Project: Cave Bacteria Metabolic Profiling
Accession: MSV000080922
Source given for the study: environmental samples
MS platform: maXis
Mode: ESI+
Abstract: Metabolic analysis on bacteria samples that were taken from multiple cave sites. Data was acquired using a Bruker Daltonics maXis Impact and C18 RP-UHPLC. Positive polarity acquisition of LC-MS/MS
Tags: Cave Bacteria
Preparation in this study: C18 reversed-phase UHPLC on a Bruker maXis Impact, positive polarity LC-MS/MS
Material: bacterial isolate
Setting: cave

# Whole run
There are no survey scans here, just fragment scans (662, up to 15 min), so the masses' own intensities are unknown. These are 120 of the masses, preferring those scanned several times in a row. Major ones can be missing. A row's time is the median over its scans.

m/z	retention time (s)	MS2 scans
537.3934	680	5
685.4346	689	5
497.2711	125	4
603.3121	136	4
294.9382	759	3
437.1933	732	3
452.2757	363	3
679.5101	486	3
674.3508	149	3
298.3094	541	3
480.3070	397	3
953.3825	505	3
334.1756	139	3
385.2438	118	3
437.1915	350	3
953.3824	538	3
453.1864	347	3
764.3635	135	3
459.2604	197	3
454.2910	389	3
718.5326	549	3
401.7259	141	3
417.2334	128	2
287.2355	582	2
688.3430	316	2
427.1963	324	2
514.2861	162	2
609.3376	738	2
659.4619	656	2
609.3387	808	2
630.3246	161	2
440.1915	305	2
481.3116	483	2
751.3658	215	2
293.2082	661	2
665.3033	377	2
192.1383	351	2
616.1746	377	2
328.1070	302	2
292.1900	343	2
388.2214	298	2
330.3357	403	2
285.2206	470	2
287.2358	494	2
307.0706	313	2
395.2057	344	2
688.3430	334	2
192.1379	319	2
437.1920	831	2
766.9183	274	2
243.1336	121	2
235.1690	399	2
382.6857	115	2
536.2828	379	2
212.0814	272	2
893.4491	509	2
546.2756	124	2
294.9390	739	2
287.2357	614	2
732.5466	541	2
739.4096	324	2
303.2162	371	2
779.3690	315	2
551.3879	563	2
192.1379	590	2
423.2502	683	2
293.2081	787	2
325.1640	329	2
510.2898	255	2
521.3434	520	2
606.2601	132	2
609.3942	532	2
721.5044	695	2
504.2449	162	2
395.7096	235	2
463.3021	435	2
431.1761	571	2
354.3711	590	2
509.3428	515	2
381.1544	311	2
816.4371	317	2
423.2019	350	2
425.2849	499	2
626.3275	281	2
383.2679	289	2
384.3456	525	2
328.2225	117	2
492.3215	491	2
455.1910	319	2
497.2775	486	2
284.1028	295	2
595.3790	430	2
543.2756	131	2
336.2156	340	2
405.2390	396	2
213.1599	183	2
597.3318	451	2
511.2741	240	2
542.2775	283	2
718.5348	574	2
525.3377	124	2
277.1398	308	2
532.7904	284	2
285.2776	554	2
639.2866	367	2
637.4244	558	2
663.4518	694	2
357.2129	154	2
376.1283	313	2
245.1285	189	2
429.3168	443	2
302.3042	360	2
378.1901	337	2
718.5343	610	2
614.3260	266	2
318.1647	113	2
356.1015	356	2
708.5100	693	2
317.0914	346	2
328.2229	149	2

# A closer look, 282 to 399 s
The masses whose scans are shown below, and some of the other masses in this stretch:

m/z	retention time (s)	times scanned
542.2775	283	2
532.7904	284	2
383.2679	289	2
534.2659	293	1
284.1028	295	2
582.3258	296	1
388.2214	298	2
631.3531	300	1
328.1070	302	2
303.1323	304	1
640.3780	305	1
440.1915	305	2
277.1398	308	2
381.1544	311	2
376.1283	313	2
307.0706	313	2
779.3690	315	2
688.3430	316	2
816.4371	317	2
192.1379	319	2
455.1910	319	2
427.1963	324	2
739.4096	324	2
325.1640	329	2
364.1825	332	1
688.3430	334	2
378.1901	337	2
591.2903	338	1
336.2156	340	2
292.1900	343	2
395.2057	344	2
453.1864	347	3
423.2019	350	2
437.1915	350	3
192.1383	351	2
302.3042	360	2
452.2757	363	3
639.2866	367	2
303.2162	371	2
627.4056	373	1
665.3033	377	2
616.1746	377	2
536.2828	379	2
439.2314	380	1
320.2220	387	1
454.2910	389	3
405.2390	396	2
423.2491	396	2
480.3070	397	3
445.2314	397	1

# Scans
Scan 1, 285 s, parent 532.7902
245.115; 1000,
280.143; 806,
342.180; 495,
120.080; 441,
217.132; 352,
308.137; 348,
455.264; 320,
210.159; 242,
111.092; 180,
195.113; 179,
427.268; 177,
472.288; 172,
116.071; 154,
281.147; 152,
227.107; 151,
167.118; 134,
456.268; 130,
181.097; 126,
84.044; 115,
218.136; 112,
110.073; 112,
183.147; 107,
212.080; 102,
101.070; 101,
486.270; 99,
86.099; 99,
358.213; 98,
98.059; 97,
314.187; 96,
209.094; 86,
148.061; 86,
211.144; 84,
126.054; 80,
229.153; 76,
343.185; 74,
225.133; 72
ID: Fragments with one fitting formula: 116.071 C5H10NO2+, 101.070 C4H9N2O+.

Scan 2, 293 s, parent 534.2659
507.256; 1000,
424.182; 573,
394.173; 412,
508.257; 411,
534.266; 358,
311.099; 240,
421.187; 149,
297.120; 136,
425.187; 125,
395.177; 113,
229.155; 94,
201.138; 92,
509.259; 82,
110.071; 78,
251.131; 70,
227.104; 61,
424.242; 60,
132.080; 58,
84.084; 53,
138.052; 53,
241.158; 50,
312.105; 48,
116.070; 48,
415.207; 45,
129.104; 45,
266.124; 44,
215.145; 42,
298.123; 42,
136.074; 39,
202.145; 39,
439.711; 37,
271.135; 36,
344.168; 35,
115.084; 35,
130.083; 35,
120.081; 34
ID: Ion formula probably C27H37N5NaO5+. Another ion of the same compound would help confirm this. (p = 0.72).
Peaks:
- 110.071: C5H8N3+
- 116.070: C5H10NO2+
- 129.104: C6H13N2O+
- 132.080: C9H10N+
- 215.145: C15H19O+
- 251.131: C15H15N4+
- 311.099: C15H16N2NaO4+
- 312.105: C13H15N5NaO3+
- 424.182: C21H27N3NaO5+
- 507.256: C26H36N4NaO5+ (HCN lost)
- 534.266: C27H37N5NaO5+ precursor

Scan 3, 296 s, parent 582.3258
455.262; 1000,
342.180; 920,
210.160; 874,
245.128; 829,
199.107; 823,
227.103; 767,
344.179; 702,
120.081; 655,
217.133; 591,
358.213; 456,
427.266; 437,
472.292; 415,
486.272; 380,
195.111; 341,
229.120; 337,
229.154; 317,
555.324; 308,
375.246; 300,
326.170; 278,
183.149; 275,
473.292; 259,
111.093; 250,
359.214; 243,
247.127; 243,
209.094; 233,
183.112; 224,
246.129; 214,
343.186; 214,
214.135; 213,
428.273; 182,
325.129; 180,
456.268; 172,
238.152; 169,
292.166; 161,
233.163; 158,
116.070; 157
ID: Fragments with one fitting formula: 116.070 C5H10NO2+, 111.093 C6H11N2+.

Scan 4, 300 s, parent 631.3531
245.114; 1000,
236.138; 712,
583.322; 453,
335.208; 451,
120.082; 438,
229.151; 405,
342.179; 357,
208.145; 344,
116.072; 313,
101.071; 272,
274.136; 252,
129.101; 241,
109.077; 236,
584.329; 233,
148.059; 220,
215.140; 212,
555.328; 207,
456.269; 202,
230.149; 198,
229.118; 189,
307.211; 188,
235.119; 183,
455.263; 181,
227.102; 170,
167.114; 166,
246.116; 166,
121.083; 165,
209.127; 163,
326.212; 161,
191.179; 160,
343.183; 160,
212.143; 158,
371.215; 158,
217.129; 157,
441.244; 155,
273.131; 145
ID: Fragments with one fitting formula: 116.072 C5H10NO2+, 109.077 C6H9N2+, 101.071 C4H9N2O+.

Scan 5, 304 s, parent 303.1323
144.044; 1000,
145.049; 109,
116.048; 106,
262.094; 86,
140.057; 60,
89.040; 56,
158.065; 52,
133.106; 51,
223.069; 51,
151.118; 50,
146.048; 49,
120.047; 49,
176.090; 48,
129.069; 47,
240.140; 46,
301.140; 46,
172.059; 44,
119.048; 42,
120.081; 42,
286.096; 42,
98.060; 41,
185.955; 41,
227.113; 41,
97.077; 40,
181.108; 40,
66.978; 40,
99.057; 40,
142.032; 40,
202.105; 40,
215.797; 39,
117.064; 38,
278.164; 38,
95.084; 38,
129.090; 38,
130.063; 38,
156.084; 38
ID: Ion formula probably C16H19N2O4+. (p = 0.56).
Peaks:
- 89.040: C7H5+
- 97.077: C5H9N2+
- 98.060: C5H8NO+
- 116.048: C8H6N+
- 119.048: C8H7O+
- 120.081: C8H10N+
- 129.069: C10H9+
- 144.044: C9H6NO+
- 172.059: C7H10NO4+
- 176.090: C7H14NO4+
- 223.069: C10H11N2O4+ (C6H8 lost)

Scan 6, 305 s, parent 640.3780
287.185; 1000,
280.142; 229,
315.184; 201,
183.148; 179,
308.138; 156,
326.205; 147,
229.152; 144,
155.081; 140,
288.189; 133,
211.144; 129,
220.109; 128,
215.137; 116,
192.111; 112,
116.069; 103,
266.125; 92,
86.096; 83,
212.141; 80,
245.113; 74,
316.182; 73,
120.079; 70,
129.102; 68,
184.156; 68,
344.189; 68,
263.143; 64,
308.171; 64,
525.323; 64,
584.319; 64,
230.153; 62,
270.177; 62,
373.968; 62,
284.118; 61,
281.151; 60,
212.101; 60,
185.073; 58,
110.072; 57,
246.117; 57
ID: Fragments with one fitting formula: 116.069 C5H10NO2+, 86.096 C5H12N+.

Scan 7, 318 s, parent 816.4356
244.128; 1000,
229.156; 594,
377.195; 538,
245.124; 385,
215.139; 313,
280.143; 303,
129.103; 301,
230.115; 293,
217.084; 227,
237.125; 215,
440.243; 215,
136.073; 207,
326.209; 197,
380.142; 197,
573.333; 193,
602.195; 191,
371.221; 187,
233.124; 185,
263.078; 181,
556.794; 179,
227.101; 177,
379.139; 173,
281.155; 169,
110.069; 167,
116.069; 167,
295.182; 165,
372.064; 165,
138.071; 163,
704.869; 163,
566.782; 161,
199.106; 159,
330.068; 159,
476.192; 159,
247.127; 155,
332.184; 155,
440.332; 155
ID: Fragments with one fitting formula: 116.069 C5H10NO2+.

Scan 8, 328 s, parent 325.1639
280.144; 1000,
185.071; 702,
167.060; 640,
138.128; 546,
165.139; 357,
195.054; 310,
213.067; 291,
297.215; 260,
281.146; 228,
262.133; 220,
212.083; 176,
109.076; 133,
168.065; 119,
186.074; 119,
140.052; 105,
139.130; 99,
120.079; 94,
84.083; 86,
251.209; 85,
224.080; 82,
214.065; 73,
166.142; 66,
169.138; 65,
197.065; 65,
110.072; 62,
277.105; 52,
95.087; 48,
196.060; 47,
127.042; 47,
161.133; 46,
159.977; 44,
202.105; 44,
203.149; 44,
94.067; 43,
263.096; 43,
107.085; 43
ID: Ion C18H21N4O2+, likely [M+H]+ of C18H20N4O2; structure open. (p = 0.80).
Peaks:
- 84.083: C5H10N+
- 94.067: C6H8N+
- 95.087: C7H11+
- 107.085: C8H11+
- 109.076: C6H9N2+
- 110.072: C5H8N3+
- 120.079: C8H10N+
- 138.128: C9H16N+
- 161.133: C12H17+
- 165.139: C10H17N2+
- 167.060: C11H7N2+
- 185.071: C11H9N2O+
- 195.054: C12H7N2O+
- 212.083: C12H10N3O+
- 213.067: C12H9N2O2+
- 224.080: C13H10N3O+
- 262.133: C17H16N3+ (CH5NO2 lost)
- 263.096: C15H11N4O+
- 280.144: C17H18N3O+ (CH3NO lost)

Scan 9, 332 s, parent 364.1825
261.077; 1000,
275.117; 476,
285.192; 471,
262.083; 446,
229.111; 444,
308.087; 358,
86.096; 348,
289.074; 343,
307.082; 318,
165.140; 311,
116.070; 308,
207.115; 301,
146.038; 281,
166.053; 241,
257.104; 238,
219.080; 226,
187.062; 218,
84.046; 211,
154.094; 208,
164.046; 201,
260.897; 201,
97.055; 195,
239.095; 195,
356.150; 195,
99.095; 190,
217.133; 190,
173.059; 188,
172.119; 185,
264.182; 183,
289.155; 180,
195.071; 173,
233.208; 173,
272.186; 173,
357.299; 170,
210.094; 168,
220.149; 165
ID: Fragments with one fitting formula: 165.140 C10H17N2+, 116.070 C5H10NO2+, 86.096 C5H12N+, 84.046 C4H6NO+. Possible markers: 86.096 (leucine or isoleucine immonium), 84.046 (glutamate or glutamine fragment).

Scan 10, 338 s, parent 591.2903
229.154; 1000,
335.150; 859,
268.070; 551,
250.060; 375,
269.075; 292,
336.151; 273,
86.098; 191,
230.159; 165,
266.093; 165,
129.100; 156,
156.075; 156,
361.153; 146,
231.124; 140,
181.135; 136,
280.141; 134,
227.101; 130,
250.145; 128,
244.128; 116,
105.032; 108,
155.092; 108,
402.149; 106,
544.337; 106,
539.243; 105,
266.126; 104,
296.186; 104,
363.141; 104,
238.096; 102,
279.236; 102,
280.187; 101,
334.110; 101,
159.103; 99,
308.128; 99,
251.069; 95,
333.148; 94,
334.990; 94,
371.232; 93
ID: Fragments with one fitting formula: 86.098 C5H12N+. Possible markers: 86.098 (leucine or isoleucine immonium).

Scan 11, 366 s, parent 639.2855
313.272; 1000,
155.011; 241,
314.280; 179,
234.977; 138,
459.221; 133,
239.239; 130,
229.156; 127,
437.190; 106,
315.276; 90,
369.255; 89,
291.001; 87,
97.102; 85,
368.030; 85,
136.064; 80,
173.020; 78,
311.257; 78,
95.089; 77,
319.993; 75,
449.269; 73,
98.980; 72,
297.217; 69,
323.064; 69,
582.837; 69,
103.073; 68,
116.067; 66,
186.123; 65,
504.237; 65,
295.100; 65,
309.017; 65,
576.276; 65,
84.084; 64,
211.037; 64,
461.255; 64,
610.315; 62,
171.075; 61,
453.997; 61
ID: Neutral losses: C6H12O6 to 459.221. Fragments with one fitting formula: 97.102 C7H13+.

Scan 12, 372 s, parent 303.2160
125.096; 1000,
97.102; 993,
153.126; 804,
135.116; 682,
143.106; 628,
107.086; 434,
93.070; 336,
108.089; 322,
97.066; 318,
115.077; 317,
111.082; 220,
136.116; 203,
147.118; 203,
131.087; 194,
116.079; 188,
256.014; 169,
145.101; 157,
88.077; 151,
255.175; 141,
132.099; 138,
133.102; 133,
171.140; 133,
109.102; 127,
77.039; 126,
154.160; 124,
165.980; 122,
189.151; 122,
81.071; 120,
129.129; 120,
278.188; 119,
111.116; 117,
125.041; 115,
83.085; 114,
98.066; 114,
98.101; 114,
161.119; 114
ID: Ion formula probably C16H31O5+. (p = 0.66).
Peaks:
- 77.039: C6H5+
- 81.071: C6H9+
- 83.085: C6H11+
- 93.070: C7H9+
- 97.066: C6H9O+
- 97.102: C7H13+
- 107.086: C8H11+
- 109.102: C8H13+
- 111.082: C7H11O+
- 111.116: C8H15+
- 115.077: C6H11O2+
- 125.096: C8H13O+
- 129.129: C8H17O+
- 131.087: C10H11+
- 133.102: C10H13+
- 135.116: C10H15+
- 143.106: C8H15O2+
- 145.101: C11H13+
- 147.118: C11H15+
- 153.126: C10H17O+
- 161.119: C8H17O3+
- 171.140: C10H19O2+
- 189.151: C10H21O3+
Candidates for C16H30O5 [M+H]+, with the chance of each:
- 0.10 Gemcabene, CC(C)(CCCCOCCCCC(C)(C)C(=O)O)C(=O)O
- 0.90 other

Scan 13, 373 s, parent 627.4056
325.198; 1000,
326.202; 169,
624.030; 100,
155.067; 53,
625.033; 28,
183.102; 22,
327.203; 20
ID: Ion formula probably C32H60NaO10+. (p = 0.87).
Peaks:
- 155.067: C6H12NaO3+

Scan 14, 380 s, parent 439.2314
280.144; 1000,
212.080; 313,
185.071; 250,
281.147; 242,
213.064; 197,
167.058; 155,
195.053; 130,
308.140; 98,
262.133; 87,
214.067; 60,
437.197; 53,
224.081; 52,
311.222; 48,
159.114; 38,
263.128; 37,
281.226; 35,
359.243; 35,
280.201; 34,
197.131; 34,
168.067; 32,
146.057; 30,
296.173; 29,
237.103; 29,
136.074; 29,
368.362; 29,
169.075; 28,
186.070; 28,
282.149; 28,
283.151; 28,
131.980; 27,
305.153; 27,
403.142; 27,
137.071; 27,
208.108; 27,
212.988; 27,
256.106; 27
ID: Ion C24H31N4O4+, likely [M+H]+ of C24H30N4O4; structure open. (p = 0.96). Likely class: Carboxylic acids and derivatives.
Peaks:
- 185.071: C11H9N2O+
- 212.080: C12H10N3O+
- 224.081: C13H10N3O+
- 262.133: C17H16N3+
- 280.144: C17H18N3O+

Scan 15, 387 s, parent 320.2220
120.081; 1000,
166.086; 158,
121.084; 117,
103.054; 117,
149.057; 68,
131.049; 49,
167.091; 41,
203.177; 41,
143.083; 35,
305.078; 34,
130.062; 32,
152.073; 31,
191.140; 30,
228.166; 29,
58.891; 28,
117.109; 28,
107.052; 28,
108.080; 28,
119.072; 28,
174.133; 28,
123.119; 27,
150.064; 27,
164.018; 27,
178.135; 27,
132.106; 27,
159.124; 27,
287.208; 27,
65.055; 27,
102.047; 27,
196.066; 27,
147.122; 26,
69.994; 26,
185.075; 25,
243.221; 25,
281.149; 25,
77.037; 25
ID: Ion C19H30NO3+, likely [M+H]+ of C19H29NO3; structure open. (p = 0.98). Likely class: Carboxylic acids and derivatives.
Peaks:
- 103.054: C8H7+
- 120.081: C8H10N+
- 131.049: C9H7O+
- 166.086: C9H12NO2+

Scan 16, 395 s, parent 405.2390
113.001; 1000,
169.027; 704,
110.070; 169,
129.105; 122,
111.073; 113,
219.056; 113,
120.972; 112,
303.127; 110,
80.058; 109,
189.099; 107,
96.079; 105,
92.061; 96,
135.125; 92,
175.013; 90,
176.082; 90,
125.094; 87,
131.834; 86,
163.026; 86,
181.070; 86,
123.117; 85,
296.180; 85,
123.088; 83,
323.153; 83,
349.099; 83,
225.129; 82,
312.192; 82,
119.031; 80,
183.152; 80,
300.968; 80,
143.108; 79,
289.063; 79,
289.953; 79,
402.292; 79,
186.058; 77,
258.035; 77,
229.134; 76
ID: Composition C20H38O6P+; not identified further. Another ion of the same compound would help confirm this. (p = 0.92).
Peaks:
- 113.001: CH6O4P+
- 123.117: C9H15+
- 143.108: C8H15O2+

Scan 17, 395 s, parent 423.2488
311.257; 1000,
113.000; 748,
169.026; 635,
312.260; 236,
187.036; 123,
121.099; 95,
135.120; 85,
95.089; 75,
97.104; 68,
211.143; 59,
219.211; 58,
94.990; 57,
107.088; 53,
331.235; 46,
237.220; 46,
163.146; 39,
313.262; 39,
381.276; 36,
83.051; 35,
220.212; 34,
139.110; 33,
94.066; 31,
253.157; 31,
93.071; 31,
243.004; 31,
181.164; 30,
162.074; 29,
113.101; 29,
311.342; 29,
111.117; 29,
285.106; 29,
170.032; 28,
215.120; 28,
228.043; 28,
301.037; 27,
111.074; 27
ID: Ion C20H40O7P+, likely [M+H]+ of C20H39O7P; structure open. (p = 0.91). Likely class: Glycerophospholipids.
Peaks:
- 94.990: CH4O3P+
- 113.000: CH6O4P+
- 169.026: C4H10O5P+
- 187.036: C4H12O6P+
- 219.211: C16H27+
- 237.220: C16H29O+
- 311.257: C19H35O3+
Candidates for C20H39O7P [M+H]+, with the chance of each:
- 0.18 CCCCCCC=CCCCCCCCC(=O)OCC(O)COP(=O)(O)OC (in silico)
- 0.82 other

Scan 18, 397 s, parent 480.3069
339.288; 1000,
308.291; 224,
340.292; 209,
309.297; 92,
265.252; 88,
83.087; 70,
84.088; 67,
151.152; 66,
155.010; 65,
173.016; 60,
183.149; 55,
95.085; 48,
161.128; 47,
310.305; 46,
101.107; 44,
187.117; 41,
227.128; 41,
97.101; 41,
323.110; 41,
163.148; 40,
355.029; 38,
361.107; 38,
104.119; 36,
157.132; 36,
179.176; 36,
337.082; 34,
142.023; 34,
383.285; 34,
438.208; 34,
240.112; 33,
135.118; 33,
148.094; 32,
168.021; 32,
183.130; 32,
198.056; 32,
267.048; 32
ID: Fragments are those of a lysophosphatidylethanolamine. Mass fits LPE 18:1, C23H46NO7P, as [M+H]+.
Peaks:
- 83.087: C6H11+
- 95.085: C7H11+
- 97.101: C7H13+
- 155.010: C3H8O5P+
- 163.148: C12H19+
- 227.128: C12H19O4+
- 265.252: C18H33O+
- 339.288: C21H39O3+

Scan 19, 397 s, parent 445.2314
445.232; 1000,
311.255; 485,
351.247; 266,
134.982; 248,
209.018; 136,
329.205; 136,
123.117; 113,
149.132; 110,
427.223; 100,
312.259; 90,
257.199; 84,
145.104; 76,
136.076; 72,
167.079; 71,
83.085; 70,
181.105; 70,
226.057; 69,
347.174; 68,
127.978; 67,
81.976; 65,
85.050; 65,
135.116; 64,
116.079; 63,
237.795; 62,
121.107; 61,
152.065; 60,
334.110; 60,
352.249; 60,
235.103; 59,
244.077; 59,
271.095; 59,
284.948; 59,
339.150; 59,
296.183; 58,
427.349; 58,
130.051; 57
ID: Comes out with scan 17, and the two masses fit one molecule, C20H39O7P, as [M+H]+ there and [M+Na]+ here. So this ion is probably C20H39NaO7P+.
Peaks:
- 83.085: C6H11+
- 123.117: C9H15+
- 134.982: CH5NaO4P+
- 209.018: C4H11NaO6P+
- 271.095: C9H20O7P+
- 351.247: C19H36NaO4+ (CH3O3P lost)
- 427.223: C20H37NaO6P+ (H2O lost)
- 445.232: C20H39NaO7P+ precursor

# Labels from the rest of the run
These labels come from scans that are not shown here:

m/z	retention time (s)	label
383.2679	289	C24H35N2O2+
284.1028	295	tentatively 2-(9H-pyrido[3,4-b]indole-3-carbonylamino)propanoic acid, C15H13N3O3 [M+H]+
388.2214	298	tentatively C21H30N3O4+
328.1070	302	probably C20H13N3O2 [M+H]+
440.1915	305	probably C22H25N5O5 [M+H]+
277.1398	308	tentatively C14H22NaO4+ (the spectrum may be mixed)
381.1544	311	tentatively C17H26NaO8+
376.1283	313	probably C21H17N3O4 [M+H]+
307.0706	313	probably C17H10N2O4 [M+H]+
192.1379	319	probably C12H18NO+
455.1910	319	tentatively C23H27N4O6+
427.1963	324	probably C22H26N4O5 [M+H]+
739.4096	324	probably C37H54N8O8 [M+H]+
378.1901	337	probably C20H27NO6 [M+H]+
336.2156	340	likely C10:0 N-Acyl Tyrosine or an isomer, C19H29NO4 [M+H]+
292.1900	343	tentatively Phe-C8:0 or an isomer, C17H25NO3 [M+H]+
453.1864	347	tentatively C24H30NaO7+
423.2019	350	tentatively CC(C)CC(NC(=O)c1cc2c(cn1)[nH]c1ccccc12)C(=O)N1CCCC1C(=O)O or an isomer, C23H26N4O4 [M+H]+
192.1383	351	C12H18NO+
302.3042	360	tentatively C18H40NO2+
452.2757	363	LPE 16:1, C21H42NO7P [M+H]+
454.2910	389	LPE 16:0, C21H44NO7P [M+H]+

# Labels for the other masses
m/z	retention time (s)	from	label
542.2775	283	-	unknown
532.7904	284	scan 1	unknown
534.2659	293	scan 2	tentatively C27H37N5NaO5+
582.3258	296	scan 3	unknown
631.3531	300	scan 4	unknown
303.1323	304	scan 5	tentatively C16H19N2O4+
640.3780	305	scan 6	unknown
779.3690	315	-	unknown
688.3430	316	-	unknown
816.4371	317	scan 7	unknown
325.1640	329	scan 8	probably C18H20N4O2 [M+H]+
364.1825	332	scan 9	unknown
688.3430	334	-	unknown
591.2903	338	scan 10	unknown
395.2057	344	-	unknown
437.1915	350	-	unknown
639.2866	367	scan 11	unknown
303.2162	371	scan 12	tentatively C16H31O5+
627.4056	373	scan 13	tentatively C32H60NaO10+
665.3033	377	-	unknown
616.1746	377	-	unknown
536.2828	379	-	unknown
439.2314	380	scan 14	probably C24H30N4O4 [M+H]+
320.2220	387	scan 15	probably C19H29NO3 [M+H]+
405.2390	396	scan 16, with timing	probably [M+H-H2O]+ of the molecule that gives 423.2491 (C20H39O7P)
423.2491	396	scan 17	probably C20H39O7P [M+H]+
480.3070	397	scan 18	LPE 18:1, C23H46NO7P [M+H]+
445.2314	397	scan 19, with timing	probably [M+Na]+ of the molecule that gives 423.2491 (C20H39O7P)

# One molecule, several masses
- At 396 s, 3 masses probably come from one molecule, C20H39O7P: 423.2491 [M+H]+, 445.2314 [M+Na]+ and 405.2390 [M+H-H2O]+.